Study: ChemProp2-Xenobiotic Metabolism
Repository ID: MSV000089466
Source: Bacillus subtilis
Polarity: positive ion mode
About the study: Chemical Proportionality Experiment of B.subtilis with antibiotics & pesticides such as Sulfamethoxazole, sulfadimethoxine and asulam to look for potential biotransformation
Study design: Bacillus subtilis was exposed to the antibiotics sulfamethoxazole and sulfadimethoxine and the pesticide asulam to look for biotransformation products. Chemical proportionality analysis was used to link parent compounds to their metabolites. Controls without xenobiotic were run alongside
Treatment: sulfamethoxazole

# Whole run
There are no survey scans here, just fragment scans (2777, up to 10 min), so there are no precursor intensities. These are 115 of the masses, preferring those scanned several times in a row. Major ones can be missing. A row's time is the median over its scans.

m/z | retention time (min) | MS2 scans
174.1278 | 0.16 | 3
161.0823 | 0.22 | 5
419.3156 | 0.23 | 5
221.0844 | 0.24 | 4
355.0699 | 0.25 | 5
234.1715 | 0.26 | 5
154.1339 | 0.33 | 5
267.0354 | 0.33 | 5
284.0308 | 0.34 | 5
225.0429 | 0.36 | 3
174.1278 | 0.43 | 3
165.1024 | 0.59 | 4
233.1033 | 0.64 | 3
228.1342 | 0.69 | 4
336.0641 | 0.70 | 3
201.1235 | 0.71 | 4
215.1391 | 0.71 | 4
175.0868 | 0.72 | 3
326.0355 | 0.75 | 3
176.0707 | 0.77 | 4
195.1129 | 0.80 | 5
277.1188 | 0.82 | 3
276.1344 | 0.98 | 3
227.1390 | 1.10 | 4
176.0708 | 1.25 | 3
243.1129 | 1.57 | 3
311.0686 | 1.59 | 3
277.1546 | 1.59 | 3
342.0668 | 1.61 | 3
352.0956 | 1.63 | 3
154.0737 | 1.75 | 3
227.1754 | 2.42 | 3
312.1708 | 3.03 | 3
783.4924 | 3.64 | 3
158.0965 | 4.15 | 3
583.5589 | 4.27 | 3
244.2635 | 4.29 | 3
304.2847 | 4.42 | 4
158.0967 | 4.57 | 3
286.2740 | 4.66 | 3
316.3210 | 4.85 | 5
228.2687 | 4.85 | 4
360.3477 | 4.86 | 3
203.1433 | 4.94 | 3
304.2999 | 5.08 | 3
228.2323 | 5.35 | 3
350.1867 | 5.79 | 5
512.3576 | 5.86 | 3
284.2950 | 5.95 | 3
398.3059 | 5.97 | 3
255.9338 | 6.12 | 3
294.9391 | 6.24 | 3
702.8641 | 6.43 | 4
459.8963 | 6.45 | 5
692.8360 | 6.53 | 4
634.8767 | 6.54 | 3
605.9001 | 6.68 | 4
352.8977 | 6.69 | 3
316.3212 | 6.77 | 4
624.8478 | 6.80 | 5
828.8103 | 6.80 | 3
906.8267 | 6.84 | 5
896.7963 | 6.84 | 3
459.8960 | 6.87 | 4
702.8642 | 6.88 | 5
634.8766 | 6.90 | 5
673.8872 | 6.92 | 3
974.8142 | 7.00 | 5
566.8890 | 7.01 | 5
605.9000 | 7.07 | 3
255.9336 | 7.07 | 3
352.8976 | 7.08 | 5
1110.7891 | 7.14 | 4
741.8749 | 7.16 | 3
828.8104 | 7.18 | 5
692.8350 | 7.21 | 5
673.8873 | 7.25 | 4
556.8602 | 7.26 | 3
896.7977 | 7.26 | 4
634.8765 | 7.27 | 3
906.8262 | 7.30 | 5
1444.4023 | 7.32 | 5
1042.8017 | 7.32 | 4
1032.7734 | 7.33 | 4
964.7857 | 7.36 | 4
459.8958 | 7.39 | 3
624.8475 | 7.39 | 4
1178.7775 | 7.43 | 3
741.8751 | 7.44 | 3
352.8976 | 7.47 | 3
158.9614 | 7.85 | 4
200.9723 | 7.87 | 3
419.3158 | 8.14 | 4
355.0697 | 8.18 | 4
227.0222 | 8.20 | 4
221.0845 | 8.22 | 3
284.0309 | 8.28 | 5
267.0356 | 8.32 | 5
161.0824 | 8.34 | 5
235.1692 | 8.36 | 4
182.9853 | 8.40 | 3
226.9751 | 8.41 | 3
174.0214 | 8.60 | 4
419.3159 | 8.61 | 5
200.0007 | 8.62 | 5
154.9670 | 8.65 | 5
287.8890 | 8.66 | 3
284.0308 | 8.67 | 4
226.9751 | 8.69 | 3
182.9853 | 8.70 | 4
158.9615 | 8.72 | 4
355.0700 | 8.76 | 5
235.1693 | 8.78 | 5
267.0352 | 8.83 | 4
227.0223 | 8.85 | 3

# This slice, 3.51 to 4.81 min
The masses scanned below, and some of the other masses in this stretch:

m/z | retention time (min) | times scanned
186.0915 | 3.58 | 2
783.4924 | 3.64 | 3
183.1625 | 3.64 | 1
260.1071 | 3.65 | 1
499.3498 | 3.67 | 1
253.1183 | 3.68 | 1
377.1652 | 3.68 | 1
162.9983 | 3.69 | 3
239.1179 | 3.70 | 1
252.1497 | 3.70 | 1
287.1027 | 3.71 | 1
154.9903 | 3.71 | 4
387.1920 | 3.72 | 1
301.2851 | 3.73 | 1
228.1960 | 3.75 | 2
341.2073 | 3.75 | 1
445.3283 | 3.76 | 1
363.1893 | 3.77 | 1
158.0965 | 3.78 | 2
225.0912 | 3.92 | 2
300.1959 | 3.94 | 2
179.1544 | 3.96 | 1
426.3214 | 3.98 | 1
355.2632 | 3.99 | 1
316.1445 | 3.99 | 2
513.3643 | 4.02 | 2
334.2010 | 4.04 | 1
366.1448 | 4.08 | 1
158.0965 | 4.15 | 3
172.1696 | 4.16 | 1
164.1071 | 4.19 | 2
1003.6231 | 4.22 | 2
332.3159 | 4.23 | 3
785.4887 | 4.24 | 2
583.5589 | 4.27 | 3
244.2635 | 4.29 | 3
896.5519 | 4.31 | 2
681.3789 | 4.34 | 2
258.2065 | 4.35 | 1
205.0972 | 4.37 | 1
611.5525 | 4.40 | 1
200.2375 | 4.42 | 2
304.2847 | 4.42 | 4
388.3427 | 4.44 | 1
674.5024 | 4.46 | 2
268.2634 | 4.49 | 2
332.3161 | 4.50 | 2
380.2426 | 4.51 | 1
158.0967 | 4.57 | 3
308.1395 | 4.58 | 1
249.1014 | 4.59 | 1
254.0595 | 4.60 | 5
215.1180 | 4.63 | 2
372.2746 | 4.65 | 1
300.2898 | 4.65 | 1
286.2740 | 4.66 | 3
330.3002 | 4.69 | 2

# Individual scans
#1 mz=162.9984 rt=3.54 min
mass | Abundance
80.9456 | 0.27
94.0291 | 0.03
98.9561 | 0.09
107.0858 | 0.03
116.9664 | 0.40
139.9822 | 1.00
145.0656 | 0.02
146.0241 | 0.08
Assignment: Reads as inorganic or metal-containing ion. (p = 0.80)

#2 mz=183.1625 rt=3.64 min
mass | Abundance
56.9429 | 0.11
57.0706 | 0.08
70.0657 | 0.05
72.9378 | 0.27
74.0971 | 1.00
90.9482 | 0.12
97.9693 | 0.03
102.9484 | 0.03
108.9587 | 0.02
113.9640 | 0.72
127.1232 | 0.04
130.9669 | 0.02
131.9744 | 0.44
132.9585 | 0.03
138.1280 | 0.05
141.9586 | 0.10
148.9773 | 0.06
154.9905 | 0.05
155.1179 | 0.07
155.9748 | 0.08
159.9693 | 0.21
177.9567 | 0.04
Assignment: Low-mass fragments fit 138.1280 C9H16N+.

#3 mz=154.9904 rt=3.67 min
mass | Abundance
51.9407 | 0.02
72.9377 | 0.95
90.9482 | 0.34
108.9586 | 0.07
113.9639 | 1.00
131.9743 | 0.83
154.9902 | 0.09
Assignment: Reads as inorganic or metal-containing ion. (p = 0.80)

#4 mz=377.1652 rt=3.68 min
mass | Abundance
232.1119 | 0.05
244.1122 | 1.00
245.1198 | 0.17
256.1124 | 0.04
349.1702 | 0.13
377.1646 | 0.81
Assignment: Best formula C26H20N2O as [M+H]+; not identified further.
Assigned peaks:
- 232.1119 C17H14N+
- 244.1122 C18H14N+
- 245.1198 C18H15N+•
- 349.1702 C25H21N2+ (loss of CO)
- 377.1646 C26H21N2O+ precursor

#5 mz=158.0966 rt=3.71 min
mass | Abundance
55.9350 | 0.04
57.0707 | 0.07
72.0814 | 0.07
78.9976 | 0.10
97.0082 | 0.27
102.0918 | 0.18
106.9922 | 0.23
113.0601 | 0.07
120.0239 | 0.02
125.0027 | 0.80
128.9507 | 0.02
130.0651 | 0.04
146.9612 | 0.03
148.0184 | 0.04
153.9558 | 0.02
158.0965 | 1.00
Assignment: Tentative composition C11H12N+. May be an in-source fragment. Much of the strong signal is not assigned to this ion.

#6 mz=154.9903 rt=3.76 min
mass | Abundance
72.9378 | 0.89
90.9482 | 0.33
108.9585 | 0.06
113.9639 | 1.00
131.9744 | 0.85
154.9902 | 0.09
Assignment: Reads as inorganic or metal-containing ion. (p = 0.80)

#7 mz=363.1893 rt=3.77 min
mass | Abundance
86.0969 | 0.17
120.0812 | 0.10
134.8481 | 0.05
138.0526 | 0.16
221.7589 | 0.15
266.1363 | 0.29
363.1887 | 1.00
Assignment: Ion C17H28N2NaO5+, likely [M+Na]+ of C17H28N2O5; structure open. (p = 0.93). Class: Carboxylic acids and derivatives.
Assigned peaks:
- 86.0969 C5H12N+
- 120.0812 C8H10N+
- 138.0526 C5H9NNaO2+
- 266.1363 C12H21NNaO4+ (loss of C5H7NO)
- 363.1887 C17H28N2NaO5+ precursor

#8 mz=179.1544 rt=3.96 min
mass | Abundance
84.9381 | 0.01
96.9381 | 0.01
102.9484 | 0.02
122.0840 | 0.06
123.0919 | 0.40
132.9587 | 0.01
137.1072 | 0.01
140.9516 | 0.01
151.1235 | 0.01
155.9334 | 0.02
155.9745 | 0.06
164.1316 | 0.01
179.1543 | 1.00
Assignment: Ion C11H19N2+, likely [M+H]+ of C11H18N2; structure open. (p = 0.90). Class: Diazines.
Candidates for C11H18N2 [M+H]+, with the chance of each:
- Cc1cnc(C)c(CCC(C)C)n1: 0.10
- 2,5-Dimethyl-3-(2-methylbutyl)pyrazine, CCC(C)Cc1nc(C)cnc1C: 0.05
- not listed: 0.85
Assigned peaks:
- 122.0840 C7H10N2+•
- 123.0919 C7H11N2+ (loss of C4H8)
- 179.1543 C11H19N2+ precursor

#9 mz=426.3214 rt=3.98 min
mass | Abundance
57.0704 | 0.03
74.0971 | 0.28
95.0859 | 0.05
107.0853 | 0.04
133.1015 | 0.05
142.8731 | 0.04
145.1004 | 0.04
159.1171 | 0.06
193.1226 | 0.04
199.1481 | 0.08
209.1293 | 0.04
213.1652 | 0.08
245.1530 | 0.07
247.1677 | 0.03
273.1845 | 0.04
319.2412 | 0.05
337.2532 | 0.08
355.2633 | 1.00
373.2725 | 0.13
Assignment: Ion formula C24H44NO5+; adduct and structure open. (p = 1.00).
Assigned peaks:
- 95.0859 C7H11+
- 133.1015 C10H13+
- 159.1171 C12H15+
- 199.1481 C15H19+
- 337.2532 C24H33O+
- 355.2633 C24H35O2+

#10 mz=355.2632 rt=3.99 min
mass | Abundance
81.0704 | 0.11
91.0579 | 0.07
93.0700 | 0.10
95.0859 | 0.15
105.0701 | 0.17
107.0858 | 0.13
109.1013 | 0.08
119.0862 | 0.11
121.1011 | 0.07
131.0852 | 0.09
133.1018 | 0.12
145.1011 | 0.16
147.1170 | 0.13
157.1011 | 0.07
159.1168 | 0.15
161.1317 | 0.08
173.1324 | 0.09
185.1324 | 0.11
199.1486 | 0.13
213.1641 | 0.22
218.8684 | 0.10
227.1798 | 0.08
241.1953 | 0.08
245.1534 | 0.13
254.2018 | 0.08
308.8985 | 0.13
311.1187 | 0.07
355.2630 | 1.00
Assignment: Ion formula C24H35O2+; adduct and structure open. (p = 1.00).
Assigned peaks:
- 81.0704 C6H9+
- 93.0700 C7H9+
- 95.0859 C7H11+
- 105.0701 C8H9+
- 107.0858 C8H11+
- 109.1013 C8H13+
- 119.0862 C9H11+
- 121.1011 C9H13+
- 131.0852 C10H11+
- 133.1018 C10H13+
- 145.1011 C11H13+
- 147.1170 C11H15+
- 157.1011 C12H13+
- 159.1168 C12H15+
- 173.1324 C13H17+
- 185.1324 C14H17+
- 199.1486 C15H19+
- 213.1641 C16H21+
- 227.1798 C17H23+
- 241.1953 C18H25+
- 245.1534 C16H21O2+
- 355.2630 C24H35O2+ precursor

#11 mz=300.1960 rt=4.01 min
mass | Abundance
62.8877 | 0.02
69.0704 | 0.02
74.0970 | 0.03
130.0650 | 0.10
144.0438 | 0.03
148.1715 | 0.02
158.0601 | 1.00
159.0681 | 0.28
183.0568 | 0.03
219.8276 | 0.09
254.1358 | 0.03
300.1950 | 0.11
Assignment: Ion formula C19H26NO2+; adduct and structure open. (p = 0.99).
Assigned peaks:
- 130.0650 C9H8N+
- 158.0601 C10H8NO+
- 159.0681 C10H9NO+•
- 300.1950 C19H26NO2+ precursor

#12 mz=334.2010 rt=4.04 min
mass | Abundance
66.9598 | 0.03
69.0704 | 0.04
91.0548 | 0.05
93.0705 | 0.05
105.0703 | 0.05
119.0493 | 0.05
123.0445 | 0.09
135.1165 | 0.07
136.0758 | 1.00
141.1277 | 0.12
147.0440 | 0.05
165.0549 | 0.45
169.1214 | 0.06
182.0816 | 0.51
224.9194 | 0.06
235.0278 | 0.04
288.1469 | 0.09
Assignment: Ion C19H28NO4+, likely [M+H]+ of C19H27NO4; structure open. (p = 0.96). Class: Carboxylic acids and derivatives.
Assigned peaks:
- 69.0704 C5H9+
- 91.0548 C7H7+
- 93.0705 C7H9+
- 105.0703 C8H9+
- 119.0493 C8H7O+
- 123.0445 C7H7O2+
- 135.1165 C10H15+
- 136.0758 C8H10NO+
- 141.1277 C9H17O+
- 147.0440 C9H7O2+
- 165.0549 C9H9O3+
- 182.0816 C9H12NO3+

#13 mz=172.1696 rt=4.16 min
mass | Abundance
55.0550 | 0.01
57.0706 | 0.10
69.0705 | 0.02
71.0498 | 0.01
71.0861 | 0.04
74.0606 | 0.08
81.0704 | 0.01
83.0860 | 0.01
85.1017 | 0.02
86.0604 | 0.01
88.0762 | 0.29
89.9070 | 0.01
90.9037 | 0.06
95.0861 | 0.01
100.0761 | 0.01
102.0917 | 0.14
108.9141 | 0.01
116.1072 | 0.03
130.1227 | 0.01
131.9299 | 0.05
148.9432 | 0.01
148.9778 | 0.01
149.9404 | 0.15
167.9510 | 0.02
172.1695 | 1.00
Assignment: Ion C10H22NO+, likely [M+H]+ of C10H21NO; structure open. (p = 0.99).
Candidates for C10H21NO [M+H]+, with the chance of each:
- Decanamide, CCCCCCCCCC(N)=O: 0.49
- not listed: 0.51
Assigned peaks:
- 57.0706 C4H9+
- 69.0705 C5H9+
- 71.0498 C4H7O+
- 71.0861 C5H11+
- 74.0606 C3H8NO+ (loss of C7H14)
- 85.1017 C6H13+ (loss of C4H9NO)
- 88.0762 C4H10NO+ (loss of C6H12)
- 100.0761 C5H10NO+ (loss of C5H12)
- 102.0917 C5H12NO+ (loss of C5H10)
- 116.1072 C6H14NO+ (loss of C4H8)
- 172.1695 C10H22NO+ precursor

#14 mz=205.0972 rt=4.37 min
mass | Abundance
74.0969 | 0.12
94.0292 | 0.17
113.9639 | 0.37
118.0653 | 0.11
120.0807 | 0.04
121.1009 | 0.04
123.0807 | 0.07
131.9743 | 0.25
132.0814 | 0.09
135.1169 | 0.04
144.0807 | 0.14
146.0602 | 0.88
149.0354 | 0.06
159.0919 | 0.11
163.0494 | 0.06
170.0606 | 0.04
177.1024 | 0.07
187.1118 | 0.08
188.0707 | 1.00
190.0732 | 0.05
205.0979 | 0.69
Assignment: [M+H]+ of C11H12N2O2, probably Tryptophan, NC(Cc1c[nH]c2ccccc12)C(=O)O. (p = 0.87). Class: Indoles and derivatives.
Candidates for C11H12N2O2 [M+H]+, with the chance of each:
- Tryptophan, NC(Cc1c[nH]c2ccccc12)C(=O)O: 0.87
- 2-(1H-indol-3-ylmethylamino)acetic acid, O=C(O)CNCc1c[nH]c2ccccc12: 0.04
- not listed: 0.09
Assigned peaks:
- 94.0292 C5H4NO+
- 118.0653 C8H8N+ from *c1c[nH]c2ccccc12
- 120.0807 C8H10N+ (loss of C3H3NO2)
- 121.1009 C9H13+ (loss of C2N2O2)
- 123.0807 C8H11O+ (loss of C3H2N2O)
- 132.0814 C9H10N+ from *Cc1c[nH]c2ccccc12
- 144.0807 C10H10N+ (loss of CH3NO2)
- 146.0602 C9H8NO+ (loss of C2H5NO)
- 149.0354 C7H5N2O2+ (loss of C4H8)
- 159.0919 C10H11N2+ tryptophan immonium
- 170.0606 C11H8NO+ (loss of H2O + NH3)
- 177.1024 C10H13N2O+ (loss of CO)
- 188.0707 C11H10NO2+ (loss of NH3)
- 205.0979 C11H13N2O2+ precursor

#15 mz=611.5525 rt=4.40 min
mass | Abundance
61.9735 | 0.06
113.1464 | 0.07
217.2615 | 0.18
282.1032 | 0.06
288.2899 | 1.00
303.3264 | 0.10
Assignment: Ranked ion formulas (unconfirmed): C40H71N2O2+, score 0.11.

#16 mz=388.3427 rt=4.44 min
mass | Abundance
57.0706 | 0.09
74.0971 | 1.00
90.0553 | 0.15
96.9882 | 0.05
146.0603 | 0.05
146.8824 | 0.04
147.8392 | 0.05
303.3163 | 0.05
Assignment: Ion formula C22H46NO4+; adduct and structure open. (p = 0.95).
Assigned peaks:
- 57.0706 C4H9+
- 74.0971 C4H12N+
- 90.0553 C3H8NO2+

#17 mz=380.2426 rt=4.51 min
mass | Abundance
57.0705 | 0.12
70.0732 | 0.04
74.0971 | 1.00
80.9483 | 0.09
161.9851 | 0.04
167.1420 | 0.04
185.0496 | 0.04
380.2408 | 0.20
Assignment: Tentative composition C21H34NO5+. (p = 0.69).
Assigned peaks:
- 57.0705 C4H9+
- 74.0971 C4H12N+
- 380.2408 C21H34NO5+ precursor

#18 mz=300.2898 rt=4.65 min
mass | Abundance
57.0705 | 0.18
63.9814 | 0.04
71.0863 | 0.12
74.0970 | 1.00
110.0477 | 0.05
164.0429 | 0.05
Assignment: Ion formula C18H38NO2+; adduct and structure open. (p = 1.00).
Assigned peaks:
- 57.0705 C4H9+
- 71.0863 C5H11+
- 74.0970 C4H12N+

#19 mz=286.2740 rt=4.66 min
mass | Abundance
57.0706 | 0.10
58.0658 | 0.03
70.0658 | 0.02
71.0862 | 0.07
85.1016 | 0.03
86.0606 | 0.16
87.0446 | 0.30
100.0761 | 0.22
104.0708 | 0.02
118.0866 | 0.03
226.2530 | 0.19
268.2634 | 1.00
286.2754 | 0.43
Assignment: Ion C17H36NO2+, likely [M+H]+ of C17H35NO2; structure open. (p = 0.89).
Assigned peaks:
- 57.0706 C4H9+
- 71.0862 C5H11+
- 86.0606 C4H8NO+
- 87.0446 C4H7O2+
- 100.0761 C5H10NO+
- 226.2530 C15H32N+ (loss of C2H4O2)
- 268.2634 C17H34NO+ (loss of H2O)
- 286.2754 C17H36NO2+ precursor

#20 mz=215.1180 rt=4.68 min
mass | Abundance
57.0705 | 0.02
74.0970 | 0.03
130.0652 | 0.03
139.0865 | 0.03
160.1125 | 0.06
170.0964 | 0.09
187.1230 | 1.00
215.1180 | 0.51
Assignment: Ion formula C13H15N2O+; adduct and structure open. (p = 0.99).
Assigned peaks:
- 160.1125 C11H14N+ (loss of C2HNO)
- 170.0964 C12H12N+ (loss of CH3NO)
- 187.1230 C12H15N2+ (loss of CO)
- 215.1180 C13H15N2O+ precursor

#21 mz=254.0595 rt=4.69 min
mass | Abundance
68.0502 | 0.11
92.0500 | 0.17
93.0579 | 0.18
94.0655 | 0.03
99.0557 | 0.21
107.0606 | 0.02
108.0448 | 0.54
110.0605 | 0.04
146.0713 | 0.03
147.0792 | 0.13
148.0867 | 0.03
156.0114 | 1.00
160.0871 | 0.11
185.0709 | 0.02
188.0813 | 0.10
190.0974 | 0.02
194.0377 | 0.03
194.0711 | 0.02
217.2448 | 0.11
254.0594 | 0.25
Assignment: Ion C10H12N3O3S+, likely [M+H]+ of C10H11N3O3S; structure open. (p = 1.00). Class: Benzene and substituted derivatives.
Assigned peaks:
- 68.0502 C4H6N+
- 92.0500 C6H6N+
- 93.0579 C6H7N+•
- 99.0557 C4H7N2O+
- 108.0448 C6H6NO+
- 147.0792 C8H9N3+•
- 156.0114 C6H6NO2S+ (loss of C4H6N2O)
- 160.0871 C9H10N3+ (loss of CH2O3S)
- 188.0813 C10H10N3O+ (loss of H2O2S)
- 254.0594 C10H12N3O3S+ precursor

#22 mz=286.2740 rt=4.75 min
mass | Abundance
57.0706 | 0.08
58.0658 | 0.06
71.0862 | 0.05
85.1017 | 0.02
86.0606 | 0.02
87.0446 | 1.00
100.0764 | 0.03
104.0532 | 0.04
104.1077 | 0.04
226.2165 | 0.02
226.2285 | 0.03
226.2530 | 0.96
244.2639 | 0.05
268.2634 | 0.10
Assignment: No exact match. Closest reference: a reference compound, CCCCCCCCCCCCNC(C)(C)C(=O)O ([M+H]+ 272.2584), shifted by +14.0157 (+CH2). So [M+H]+ of C17H35NO2. The formula is firmer than the structure.
Assigned peaks:
- 57.0706 C4H9+
- 58.0658 C3H8N+
- 71.0862 C5H11+
- 85.1017 C6H13+
- 86.0606 C4H8NO+
- 87.0446 C4H7O2+
- 100.0764 C5H10NO+
- 226.2530 C15H32N+ (loss of C2H4O2)
- 268.2634 C17H34NO+ (loss of H2O)

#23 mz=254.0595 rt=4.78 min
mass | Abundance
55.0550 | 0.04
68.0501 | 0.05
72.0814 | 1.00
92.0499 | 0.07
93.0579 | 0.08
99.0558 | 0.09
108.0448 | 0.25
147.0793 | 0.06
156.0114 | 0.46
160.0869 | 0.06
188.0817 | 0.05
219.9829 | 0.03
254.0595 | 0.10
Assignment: Ion C10H12N3O3S+, likely [M+H]+ of C10H11N3O3S; structure open.

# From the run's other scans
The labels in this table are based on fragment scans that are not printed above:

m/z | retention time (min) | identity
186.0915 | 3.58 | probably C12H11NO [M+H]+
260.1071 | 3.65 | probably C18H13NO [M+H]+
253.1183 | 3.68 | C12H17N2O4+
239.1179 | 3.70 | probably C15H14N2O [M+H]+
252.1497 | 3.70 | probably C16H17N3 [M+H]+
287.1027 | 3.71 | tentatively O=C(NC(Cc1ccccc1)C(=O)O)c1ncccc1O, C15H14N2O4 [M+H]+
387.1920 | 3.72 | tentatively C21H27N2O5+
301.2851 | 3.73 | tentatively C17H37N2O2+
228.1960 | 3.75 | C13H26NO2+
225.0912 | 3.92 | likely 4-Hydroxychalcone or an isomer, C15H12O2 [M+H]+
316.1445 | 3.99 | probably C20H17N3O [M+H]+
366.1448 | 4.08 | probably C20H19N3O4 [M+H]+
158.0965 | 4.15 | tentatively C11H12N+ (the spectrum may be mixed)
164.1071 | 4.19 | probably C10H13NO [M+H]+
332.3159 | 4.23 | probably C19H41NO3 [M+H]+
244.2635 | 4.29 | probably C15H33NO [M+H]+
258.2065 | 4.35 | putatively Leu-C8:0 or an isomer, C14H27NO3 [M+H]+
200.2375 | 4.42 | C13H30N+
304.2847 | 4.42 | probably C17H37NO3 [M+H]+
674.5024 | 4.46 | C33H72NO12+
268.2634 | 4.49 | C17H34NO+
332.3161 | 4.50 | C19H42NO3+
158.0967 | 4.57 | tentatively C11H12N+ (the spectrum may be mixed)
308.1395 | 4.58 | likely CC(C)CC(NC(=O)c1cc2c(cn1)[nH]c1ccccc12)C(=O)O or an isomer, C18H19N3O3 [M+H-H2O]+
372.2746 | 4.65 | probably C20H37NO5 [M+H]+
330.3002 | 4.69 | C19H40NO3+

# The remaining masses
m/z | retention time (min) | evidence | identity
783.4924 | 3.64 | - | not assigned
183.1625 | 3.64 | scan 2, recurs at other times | not assigned (perhaps background, or a peak's tail)
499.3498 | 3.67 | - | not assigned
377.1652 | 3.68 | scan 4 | probably C26H20N2O [M+H]+
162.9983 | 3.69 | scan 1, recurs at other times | probably an inorganic or metal-containing ion (perhaps background, or a peak's tail)
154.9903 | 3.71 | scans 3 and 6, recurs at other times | probably an inorganic or metal-containing ion (perhaps background, or a peak's tail)
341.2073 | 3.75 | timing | probably [M+H]+ of the molecule that gives 363.1893 (C17H28N2O5)
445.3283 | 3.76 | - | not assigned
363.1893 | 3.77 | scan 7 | probably C17H28N2O5 [M+Na]+
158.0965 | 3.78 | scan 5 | tentatively C11H12N+ (the spectrum may be mixed)
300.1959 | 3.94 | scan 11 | C19H26NO2+
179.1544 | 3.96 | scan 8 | probably C11H18N2 [M+H]+
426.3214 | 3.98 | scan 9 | C24H44NO5+
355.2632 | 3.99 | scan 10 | C24H35O2+
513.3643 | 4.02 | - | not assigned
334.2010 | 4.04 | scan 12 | probably C19H27NO4 [M+H]+
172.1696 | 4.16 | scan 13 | probably C10H21NO [M+H]+
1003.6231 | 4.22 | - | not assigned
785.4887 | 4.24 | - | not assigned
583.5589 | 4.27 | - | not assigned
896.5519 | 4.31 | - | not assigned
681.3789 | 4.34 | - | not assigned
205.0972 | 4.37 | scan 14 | likely Tryptophan, C11H12N2O2 [M+H]+
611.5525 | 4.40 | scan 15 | not assigned
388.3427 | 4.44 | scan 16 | C22H46NO4+
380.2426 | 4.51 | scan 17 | tentatively C21H34NO5+
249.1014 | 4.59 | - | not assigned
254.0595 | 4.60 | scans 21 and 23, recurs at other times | probably C10H11N3O3S [M+H]+ (perhaps background, or a peak's tail)
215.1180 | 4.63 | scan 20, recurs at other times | C13H15N2O+ (perhaps background, or a peak's tail)
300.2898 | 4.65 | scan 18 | C18H38NO2+
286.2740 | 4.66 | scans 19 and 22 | probably C17H35NO2 [M+H]+

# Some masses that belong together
- At 3.77 min, 2 masses probably come from one molecule, C17H28N2O5: 363.1893 [M+Na]+ and 341.2073 [M+H]+.